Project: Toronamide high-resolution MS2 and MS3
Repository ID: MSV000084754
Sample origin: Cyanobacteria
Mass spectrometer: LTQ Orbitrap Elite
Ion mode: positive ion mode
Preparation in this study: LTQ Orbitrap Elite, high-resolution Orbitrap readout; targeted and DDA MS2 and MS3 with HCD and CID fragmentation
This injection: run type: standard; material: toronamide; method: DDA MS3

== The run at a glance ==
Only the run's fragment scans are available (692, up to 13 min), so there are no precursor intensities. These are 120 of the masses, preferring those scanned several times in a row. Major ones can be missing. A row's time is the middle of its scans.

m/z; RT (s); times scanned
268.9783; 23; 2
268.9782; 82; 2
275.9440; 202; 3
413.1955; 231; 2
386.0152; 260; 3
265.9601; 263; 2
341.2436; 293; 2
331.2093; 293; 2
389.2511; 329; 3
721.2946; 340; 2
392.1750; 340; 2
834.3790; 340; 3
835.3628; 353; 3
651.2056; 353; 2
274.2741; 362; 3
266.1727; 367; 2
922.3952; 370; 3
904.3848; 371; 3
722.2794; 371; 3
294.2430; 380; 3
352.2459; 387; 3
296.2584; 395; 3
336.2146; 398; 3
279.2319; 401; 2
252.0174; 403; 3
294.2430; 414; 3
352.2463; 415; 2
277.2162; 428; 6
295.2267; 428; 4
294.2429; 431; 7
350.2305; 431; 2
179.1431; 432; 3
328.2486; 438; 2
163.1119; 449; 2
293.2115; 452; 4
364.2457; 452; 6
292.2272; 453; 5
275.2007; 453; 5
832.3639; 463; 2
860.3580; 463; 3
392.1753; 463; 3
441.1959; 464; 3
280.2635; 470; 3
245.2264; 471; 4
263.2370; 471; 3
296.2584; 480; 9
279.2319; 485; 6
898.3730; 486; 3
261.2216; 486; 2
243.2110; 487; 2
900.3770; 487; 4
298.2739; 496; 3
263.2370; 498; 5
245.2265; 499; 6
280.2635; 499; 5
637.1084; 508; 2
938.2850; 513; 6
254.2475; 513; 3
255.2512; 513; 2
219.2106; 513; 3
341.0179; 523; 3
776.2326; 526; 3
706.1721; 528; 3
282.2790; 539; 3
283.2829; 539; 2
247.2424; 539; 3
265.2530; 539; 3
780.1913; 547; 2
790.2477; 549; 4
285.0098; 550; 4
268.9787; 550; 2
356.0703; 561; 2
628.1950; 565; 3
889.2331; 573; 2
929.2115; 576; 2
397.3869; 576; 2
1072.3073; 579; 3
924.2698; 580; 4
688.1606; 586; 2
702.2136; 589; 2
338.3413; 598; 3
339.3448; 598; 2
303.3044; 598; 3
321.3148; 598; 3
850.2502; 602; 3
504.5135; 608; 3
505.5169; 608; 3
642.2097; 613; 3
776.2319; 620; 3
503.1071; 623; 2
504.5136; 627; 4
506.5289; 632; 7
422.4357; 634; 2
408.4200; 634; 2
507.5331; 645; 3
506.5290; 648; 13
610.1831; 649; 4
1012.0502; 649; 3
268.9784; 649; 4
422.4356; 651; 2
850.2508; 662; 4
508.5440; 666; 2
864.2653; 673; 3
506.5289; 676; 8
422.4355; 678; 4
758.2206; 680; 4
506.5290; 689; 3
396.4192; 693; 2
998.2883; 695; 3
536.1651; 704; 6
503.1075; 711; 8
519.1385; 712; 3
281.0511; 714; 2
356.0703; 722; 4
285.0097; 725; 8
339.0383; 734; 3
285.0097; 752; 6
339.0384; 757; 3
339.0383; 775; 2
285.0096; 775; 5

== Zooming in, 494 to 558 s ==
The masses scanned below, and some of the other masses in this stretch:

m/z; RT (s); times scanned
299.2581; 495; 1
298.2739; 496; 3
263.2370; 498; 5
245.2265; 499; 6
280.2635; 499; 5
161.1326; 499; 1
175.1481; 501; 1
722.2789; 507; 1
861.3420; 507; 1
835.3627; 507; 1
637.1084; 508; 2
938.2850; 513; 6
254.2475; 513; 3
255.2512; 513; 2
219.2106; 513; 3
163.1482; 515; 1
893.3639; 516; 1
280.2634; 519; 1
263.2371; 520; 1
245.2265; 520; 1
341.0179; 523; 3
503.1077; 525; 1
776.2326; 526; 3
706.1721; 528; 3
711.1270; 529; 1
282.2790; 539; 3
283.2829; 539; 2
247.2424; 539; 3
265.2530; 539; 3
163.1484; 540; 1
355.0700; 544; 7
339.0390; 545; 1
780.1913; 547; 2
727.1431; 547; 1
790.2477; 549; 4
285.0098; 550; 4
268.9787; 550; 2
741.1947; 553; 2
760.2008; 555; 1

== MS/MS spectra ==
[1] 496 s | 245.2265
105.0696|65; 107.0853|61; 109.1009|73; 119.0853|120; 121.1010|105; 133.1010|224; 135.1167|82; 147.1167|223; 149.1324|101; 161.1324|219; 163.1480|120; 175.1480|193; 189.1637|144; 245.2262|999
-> Composition C18H29+; not identified further. May be an in-source fragment. Confidence 1.00.
Assigned peaks:
105.0696: C8H9+
107.0853: C8H11+
109.1009: C8H13+
119.0853: C9H11+
121.1010: C9H13+
133.1010: C10H13+
135.1167: C10H15+
147.1167: C11H15+ (C7H14 lost)
149.1324: C11H17+ (C7H12 lost)
161.1324: C12H17+ (C6H12 lost)
163.1480: C12H19+ (C6H10 lost)
175.1480: C13H19+ (C5H10 lost)
189.1637: C14H21+ (C4H8 lost)
245.2262: C18H29+ precursor

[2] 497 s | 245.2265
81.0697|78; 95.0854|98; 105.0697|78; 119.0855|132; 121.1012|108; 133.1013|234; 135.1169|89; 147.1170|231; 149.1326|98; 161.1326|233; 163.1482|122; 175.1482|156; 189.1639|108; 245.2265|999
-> Composition C18H29+; not identified further. May be an in-source fragment. Confidence 1.00.
Assigned peaks:
81.0697: C6H9+
95.0854: C7H11+
105.0697: C8H9+
119.0855: C9H11+
121.1012: C9H13+
133.1013: C10H13+
135.1169: C10H15+
147.1170: C11H15+ (C7H14 lost)
149.1326: C11H17+ (C7H12 lost)
161.1326: C12H17+ (C6H12 lost)
163.1482: C12H19+ (C6H10 lost)
175.1482: C13H19+ (C5H10 lost)
189.1639: C14H21+ (C4H8 lost)
245.2265: C18H29+ precursor

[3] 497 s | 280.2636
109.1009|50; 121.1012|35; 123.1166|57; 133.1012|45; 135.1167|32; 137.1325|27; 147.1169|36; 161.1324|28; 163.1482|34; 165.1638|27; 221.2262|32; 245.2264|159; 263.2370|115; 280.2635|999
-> Composition C18H34NO+; not identified further. Confidence 1.00.
Assigned peaks:
109.1009: C8H13+
121.1012: C9H13+
123.1166: C9H15+
133.1012: C10H13+
135.1167: C10H15+
137.1325: C10H17+
147.1169: C11H15+
163.1482: C12H19+
165.1638: C12H21+
221.2262: C16H29+ (C2H5NO lost)
245.2264: C18H29+ (H2O + NH3 lost)
263.2370: C18H31O+ (NH3 lost)
280.2635: C18H34NO+ precursor

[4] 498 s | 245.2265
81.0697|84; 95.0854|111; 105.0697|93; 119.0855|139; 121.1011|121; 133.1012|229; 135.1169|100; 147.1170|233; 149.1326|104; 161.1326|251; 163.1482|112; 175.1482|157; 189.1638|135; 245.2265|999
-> Composition C18H29+; not identified further. May be an in-source fragment. Confidence 1.00.
Assigned peaks:
81.0697: C6H9+
95.0854: C7H11+
105.0697: C8H9+
119.0855: C9H11+
121.1011: C9H13+
133.1012: C10H13+
135.1169: C10H15+
147.1170: C11H15+ (C7H14 lost)
149.1326: C11H17+ (C7H12 lost)
161.1326: C12H17+ (C6H12 lost)
163.1482: C12H19+ (C6H10 lost)
175.1482: C13H19+ (C5H10 lost)
189.1638: C14H21+ (C4H8 lost)
245.2265: C18H29+ precursor

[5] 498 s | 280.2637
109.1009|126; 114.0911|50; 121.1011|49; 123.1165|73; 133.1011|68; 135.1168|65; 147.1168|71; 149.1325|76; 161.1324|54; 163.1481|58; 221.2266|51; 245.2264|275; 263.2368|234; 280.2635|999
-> Composition C18H34NO+; not identified further. Confidence 0.99.
Assigned peaks:
109.1009: C8H13+
114.0911: C6H12NO+
121.1011: C9H13+
123.1165: C9H15+
133.1011: C10H13+
135.1168: C10H15+
147.1168: C11H15+
149.1325: C11H17+
163.1481: C12H19+
221.2266: C16H29+ (C2H5NO lost)
245.2264: C18H29+ (H2O + NH3 lost)
263.2368: C18H31O+ (NH3 lost)
280.2635: C18H34NO+ precursor

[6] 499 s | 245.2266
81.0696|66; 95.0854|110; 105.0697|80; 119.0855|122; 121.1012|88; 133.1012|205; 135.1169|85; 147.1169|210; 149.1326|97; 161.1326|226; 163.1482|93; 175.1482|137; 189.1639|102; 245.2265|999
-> Composition C18H29+; not identified further. May be an in-source fragment. Confidence 1.00.
Assigned peaks:
81.0696: C6H9+
95.0854: C7H11+
105.0697: C8H9+
119.0855: C9H11+
121.1012: C9H13+
133.1012: C10H13+
135.1169: C10H15+
147.1169: C11H15+ (C7H14 lost)
149.1326: C11H17+ (C7H12 lost)
161.1326: C12H17+ (C6H12 lost)
163.1482: C12H19+ (C6H10 lost)
175.1482: C13H19+ (C5H10 lost)
189.1639: C14H21+ (C4H8 lost)
245.2265: C18H29+ precursor

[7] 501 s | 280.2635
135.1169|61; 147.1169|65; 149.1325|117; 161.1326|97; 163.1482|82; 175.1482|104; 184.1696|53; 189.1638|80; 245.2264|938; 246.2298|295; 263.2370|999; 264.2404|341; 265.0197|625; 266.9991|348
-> Composition C18H34NO+; not identified further. Confidence 0.94.
Assigned peaks:
135.1169: C10H15+
147.1169: C11H15+
149.1325: C11H17+
163.1482: C12H19+
184.1696: C11H22NO+ (C7H12 lost)
245.2264: C18H29+ (H2O + NH3 lost)
263.2370: C18H31O+ (NH3 lost)

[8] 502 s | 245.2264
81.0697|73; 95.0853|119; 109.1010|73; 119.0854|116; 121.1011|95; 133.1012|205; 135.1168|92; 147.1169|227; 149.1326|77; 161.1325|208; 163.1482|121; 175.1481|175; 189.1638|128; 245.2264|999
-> Composition C18H29+; not identified further. May be an in-source fragment. Confidence 1.00.
Assigned peaks:
81.0697: C6H9+
95.0853: C7H11+
109.1010: C8H13+
119.0854: C9H11+
121.1011: C9H13+
133.1012: C10H13+
135.1168: C10H15+
147.1169: C11H15+ (C7H14 lost)
149.1326: C11H17+ (C7H12 lost)
161.1325: C12H17+ (C6H12 lost)
163.1482: C12H19+ (C6H10 lost)
175.1481: C13H19+ (C5H10 lost)
189.1638: C14H21+ (C4H8 lost)
245.2264: C18H29+ precursor

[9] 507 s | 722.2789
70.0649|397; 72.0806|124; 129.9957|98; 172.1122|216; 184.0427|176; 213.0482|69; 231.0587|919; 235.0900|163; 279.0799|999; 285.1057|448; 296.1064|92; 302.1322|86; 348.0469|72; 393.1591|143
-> Small ions: 172.1122 C12H14N+, 72.0806 C4H10N+, 70.0649 C4H8N+. Often a marker: 70.0649 (proline immonium); isomers are possible.

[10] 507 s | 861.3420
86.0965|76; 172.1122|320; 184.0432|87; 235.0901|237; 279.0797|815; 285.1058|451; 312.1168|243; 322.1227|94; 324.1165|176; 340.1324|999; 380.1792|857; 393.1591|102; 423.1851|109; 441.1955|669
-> Small ions: 172.1122 C12H14N+, 86.0965 C5H12N+.

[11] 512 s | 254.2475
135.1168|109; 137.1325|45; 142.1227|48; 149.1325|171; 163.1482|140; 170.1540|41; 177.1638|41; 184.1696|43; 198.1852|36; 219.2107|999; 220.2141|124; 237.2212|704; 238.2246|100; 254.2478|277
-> Composition C16H32NO+; not identified further. Confidence 1.00. Likely class: Fatty Acyls.
Assigned peaks:
135.1168: C10H15+
137.1325: C10H17+
142.1227: C8H16NO+
170.1540: C10H20NO+ (C6H12 lost)
177.1638: C13H21+
184.1696: C11H22NO+ (C5H10 lost)
219.2107: C16H27+ (H2O + NH3 lost)
237.2212: C16H29O+ (NH3 lost)
254.2478: C16H32NO+ precursor

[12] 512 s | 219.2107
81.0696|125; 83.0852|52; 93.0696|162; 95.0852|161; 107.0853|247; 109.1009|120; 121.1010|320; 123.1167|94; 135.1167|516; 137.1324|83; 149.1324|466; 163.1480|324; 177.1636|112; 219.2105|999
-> Composition C16H27+; not identified further. Confidence 1.00.
Assigned peaks:
81.0696: C6H9+
83.0852: C6H11+
93.0696: C7H9+
95.0852: C7H11+
107.0853: C8H11+
109.1009: C8H13+
121.1010: C9H13+ (C7H14 lost)
123.1167: C9H15+ (C7H12 lost)
135.1167: C10H15+ (C6H12 lost)
137.1324: C10H17+ (C6H10 lost)
149.1324: C11H17+ (C5H10 lost)
163.1480: C12H19+ (C4H8 lost)
177.1636: C13H21+ (C3H6 lost)
219.2105: C16H27+ precursor

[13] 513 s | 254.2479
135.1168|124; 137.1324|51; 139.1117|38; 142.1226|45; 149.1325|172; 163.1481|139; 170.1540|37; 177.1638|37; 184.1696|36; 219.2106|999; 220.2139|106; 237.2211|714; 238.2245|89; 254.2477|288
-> Composition C16H32NO+; not identified further. Confidence 1.00. Likely class: Fatty Acyls.
Assigned peaks:
135.1168: C10H15+
137.1324: C10H17+
142.1226: C8H16NO+
219.2106: C16H27+ (H2O + NH3 lost)
237.2211: C16H29O+ (NH3 lost)
254.2477: C16H32NO+ precursor

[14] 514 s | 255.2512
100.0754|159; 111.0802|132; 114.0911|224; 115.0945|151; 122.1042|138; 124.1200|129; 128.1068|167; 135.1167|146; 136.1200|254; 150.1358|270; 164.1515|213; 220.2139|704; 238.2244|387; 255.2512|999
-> Composition C16H32NO+; not identified further. The selected precursor is its M+1 isotope peak.

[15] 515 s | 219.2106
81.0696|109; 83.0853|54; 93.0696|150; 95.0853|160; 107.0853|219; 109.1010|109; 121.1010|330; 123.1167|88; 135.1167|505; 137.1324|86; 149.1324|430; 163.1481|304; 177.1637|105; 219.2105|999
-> Composition C16H27+; not identified further. Confidence 1.00.
Assigned peaks:
81.0696: C6H9+
83.0853: C6H11+
93.0696: C7H9+
95.0853: C7H11+
107.0853: C8H11+
109.1010: C8H13+
121.1010: C9H13+ (C7H14 lost)
123.1167: C9H15+ (C7H12 lost)
135.1167: C10H15+ (C6H12 lost)
137.1324: C10H17+ (C6H10 lost)
149.1324: C11H17+ (C5H10 lost)
163.1481: C12H19+ (C4H8 lost)
177.1637: C13H21+ (C3H6 lost)
219.2105: C16H27+ precursor

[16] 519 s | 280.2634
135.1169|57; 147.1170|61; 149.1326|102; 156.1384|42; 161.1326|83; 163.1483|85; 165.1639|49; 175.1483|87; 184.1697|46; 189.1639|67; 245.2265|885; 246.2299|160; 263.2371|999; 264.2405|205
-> Composition C18H34NO+; not identified further. Confidence 1.00.
Assigned peaks:
135.1169: C10H15+
147.1170: C11H15+
149.1326: C11H17+
156.1384: C9H18NO+
163.1483: C12H19+
165.1639: C12H21+
184.1697: C11H22NO+ (C7H12 lost)
245.2265: C18H29+ (H2O + NH3 lost)
263.2371: C18H31O+ (NH3 lost)

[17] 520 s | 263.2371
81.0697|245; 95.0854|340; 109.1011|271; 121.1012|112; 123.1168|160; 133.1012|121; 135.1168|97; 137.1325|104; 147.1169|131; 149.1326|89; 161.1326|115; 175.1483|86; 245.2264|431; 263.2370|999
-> Composition C18H31O+; not identified further. Confidence 1.00. Likely class: Fatty Acyls.
Assigned peaks:
81.0697: C6H9+
95.0854: C7H11+
109.1011: C8H13+
121.1012: C9H13+
123.1168: C9H15+
133.1012: C10H13+
135.1168: C10H15+
137.1325: C10H17+
147.1169: C11H15+
149.1326: C11H17+
161.1326: C12H17+
175.1483: C13H19+ (C5H12O lost)
245.2264: C18H29+ (H2O lost)
263.2370: C18H31O+ precursor

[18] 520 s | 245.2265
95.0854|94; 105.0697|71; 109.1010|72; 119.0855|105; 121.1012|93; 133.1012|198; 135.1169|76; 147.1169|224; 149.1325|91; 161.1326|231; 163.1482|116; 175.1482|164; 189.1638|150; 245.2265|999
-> Composition C18H29+; not identified further. May be an in-source fragment. Confidence 1.00.
Assigned peaks:
95.0854: C7H11+
105.0697: C8H9+
109.1010: C8H13+
119.0855: C9H11+
121.1012: C9H13+
133.1012: C10H13+
135.1169: C10H15+
147.1169: C11H15+ (C7H14 lost)
149.1325: C11H17+ (C7H12 lost)
161.1326: C12H17+ (C6H12 lost)
163.1482: C12H19+ (C6H10 lost)
175.1482: C13H19+ (C5H10 lost)
189.1638: C14H21+ (C4H8 lost)
245.2265: C18H29+ precursor

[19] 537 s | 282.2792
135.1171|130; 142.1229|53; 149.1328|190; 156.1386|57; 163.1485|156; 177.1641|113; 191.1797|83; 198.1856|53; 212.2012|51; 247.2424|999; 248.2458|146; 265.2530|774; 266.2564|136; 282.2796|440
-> Composition C18H36NO+; not identified further. Confidence 1.00.
Assigned peaks:
135.1171: C10H15+
142.1229: C8H16NO+
149.1328: C11H17+
156.1386: C9H18NO+
198.1856: C12H24NO+ (C6H12 lost)
212.2012: C13H26NO+ (C5H10 lost)
247.2424: C18H31+ (H2O + NH3 lost)
265.2530: C18H33O+ (NH3 lost)
282.2796: C18H36NO+ precursor

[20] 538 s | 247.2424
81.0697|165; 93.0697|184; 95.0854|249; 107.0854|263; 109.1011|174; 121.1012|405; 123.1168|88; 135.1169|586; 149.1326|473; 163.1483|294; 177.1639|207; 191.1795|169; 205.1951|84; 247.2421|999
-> Composition C18H31+; not identified further. Confidence 1.00.
Assigned peaks:
81.0697: C6H9+
93.0697: C7H9+
95.0854: C7H11+
107.0854: C8H11+
109.1011: C8H13+
121.1012: C9H13+
123.1168: C9H15+
135.1169: C10H15+
149.1326: C11H17+ (C7H14 lost)
163.1483: C12H19+ (C6H12 lost)
177.1639: C13H21+ (C5H10 lost)
191.1795: C14H23+ (C4H8 lost)
205.1951: C15H25+ (C3H6 lost)
247.2421: C18H31+ precursor

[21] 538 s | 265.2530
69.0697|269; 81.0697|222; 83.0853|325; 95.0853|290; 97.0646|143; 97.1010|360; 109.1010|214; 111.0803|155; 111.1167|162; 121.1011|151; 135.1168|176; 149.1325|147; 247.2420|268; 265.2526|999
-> Composition C18H33O+; not identified further. Confidence 1.00.
Assigned peaks:
69.0697: C5H9+
81.0697: C6H9+
83.0853: C6H11+
95.0853: C7H11+
97.0646: C6H9O+
97.1010: C7H13+
109.1010: C8H13+
111.0803: C7H11O+
111.1167: C8H15+
121.1011: C9H13+
135.1168: C10H15+
149.1325: C11H17+
247.2420: C18H31+ (H2O lost)
265.2526: C18H33O+ precursor

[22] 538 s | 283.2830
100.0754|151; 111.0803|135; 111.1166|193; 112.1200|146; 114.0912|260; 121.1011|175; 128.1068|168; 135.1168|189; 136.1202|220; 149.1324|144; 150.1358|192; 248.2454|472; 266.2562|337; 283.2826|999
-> Ion formula probably C18H36NO+. The selected precursor is its M+1 isotope peak.

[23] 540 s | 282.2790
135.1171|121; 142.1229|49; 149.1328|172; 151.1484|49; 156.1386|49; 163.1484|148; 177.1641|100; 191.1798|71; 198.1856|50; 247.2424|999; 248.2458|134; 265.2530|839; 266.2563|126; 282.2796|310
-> Composition C18H36NO+; not identified further. Confidence 1.00.
Assigned peaks:
135.1171: C10H15+
142.1229: C8H16NO+
149.1328: C11H17+
151.1484: C11H19+
156.1386: C9H18NO+
198.1856: C12H24NO+ (C6H12 lost)
247.2424: C18H31+ (H2O + NH3 lost)
265.2530: C18H33O+ (NH3 lost)
282.2796: C18H36NO+ precursor

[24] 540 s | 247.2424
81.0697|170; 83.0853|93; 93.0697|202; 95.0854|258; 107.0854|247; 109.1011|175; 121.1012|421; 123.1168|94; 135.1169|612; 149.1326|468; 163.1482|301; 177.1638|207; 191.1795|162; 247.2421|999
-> Composition C18H31+; not identified further. Confidence 1.00.
Assigned peaks:
81.0697: C6H9+
83.0853: C6H11+
93.0697: C7H9+
95.0854: C7H11+
107.0854: C8H11+
109.1011: C8H13+
121.1012: C9H13+
123.1168: C9H15+
135.1169: C10H15+
149.1326: C11H17+ (C7H14 lost)
163.1482: C12H19+ (C6H12 lost)
177.1638: C13H21+ (C5H10 lost)
191.1795: C14H23+ (C4H8 lost)
247.2421: C18H31+ precursor

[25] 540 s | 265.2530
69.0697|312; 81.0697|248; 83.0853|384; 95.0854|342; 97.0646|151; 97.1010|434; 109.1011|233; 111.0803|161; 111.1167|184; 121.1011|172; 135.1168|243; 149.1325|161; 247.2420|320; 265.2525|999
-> Composition C18H33O+; not identified further. Confidence 1.00. Likely class: Fatty Acyls.
Assigned peaks:
69.0697: C5H9+
81.0697: C6H9+
83.0853: C6H11+
95.0854: C7H11+
97.0646: C6H9O+
97.1010: C7H13+
109.1011: C8H13+
111.0803: C7H11O+
111.1167: C8H15+
121.1011: C9H13+
135.1168: C10H15+
149.1325: C11H17+
247.2420: C18H31+ (H2O lost)
265.2525: C18H33O+ precursor

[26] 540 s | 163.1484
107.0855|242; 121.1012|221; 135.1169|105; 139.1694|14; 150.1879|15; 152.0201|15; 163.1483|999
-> Composition C12H19+; not identified further. Confidence 0.99.
Assigned peaks:
107.0855: C8H11+ (C4H8 lost)
121.1012: C9H13+ (C3H6 lost)
135.1169: C10H15+ (C2H4 lost)
163.1483: C12H19+ precursor

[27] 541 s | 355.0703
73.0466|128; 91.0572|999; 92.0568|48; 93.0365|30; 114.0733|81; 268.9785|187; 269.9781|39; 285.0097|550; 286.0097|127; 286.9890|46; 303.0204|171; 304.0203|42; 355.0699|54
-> Likely siloxane background ion. Confidence 0.95.

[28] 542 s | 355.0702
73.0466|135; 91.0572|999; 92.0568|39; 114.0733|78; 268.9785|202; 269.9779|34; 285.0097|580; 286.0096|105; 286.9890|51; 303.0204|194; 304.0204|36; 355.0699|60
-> Likely siloxane background ion. Confidence 0.95.

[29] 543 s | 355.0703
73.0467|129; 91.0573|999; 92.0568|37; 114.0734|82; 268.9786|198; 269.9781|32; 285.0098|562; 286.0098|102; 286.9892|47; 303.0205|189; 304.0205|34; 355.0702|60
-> Likely siloxane background ion. Confidence 0.95.

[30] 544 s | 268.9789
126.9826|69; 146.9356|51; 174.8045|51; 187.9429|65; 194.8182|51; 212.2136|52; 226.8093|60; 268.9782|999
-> Likely inorganic or metal-containing ion. Confidence 0.65.

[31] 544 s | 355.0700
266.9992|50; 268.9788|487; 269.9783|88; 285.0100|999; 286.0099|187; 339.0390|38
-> Likely siloxane background ion. Confidence 0.95.

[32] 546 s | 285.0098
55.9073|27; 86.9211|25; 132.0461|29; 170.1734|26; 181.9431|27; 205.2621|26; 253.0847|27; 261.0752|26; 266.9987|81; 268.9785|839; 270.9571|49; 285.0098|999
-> Likely inorganic or metal-containing ion. Confidence 0.80.

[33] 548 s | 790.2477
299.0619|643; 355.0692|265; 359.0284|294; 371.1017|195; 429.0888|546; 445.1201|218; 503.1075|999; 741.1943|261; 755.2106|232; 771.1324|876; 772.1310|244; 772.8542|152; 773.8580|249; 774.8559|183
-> Likely siloxane background ion. Confidence 0.95.

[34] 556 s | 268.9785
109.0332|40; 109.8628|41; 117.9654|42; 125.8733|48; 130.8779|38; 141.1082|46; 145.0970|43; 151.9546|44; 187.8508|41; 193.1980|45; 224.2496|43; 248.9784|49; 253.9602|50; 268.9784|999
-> Likely inorganic or metal-containing ion. Confidence 0.65.

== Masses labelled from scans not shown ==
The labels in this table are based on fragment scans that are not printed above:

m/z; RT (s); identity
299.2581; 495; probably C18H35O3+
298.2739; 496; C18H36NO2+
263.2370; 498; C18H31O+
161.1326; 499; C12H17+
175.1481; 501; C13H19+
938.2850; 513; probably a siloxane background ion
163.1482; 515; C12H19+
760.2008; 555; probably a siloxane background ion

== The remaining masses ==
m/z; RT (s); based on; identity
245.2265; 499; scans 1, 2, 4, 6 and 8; C18H29+
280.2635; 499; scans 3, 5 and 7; C18H34NO+
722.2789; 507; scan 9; unknown
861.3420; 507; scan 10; unknown
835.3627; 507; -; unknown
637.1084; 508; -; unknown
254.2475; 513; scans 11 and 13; C16H32NO+
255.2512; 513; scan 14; perhaps an isotope peak of C16H32NO+
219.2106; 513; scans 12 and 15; C16H27+
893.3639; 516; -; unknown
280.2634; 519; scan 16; C18H34NO+
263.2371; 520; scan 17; C18H31O+
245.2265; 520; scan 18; C18H29+
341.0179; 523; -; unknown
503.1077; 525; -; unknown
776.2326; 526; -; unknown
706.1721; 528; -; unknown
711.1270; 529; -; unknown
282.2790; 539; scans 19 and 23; C18H36NO+
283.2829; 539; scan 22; perhaps an isotope peak of C18H36NO+
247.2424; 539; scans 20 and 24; C18H31+
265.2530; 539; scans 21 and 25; C18H33O+
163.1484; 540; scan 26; C12H19+
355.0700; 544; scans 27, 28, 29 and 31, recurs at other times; probably a siloxane background ion (perhaps background, or a peak's tail)
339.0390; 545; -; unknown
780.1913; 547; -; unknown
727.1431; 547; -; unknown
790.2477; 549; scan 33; probably a siloxane background ion
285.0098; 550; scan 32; probably an inorganic or metal-containing ion
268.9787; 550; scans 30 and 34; probably an inorganic or metal-containing ion
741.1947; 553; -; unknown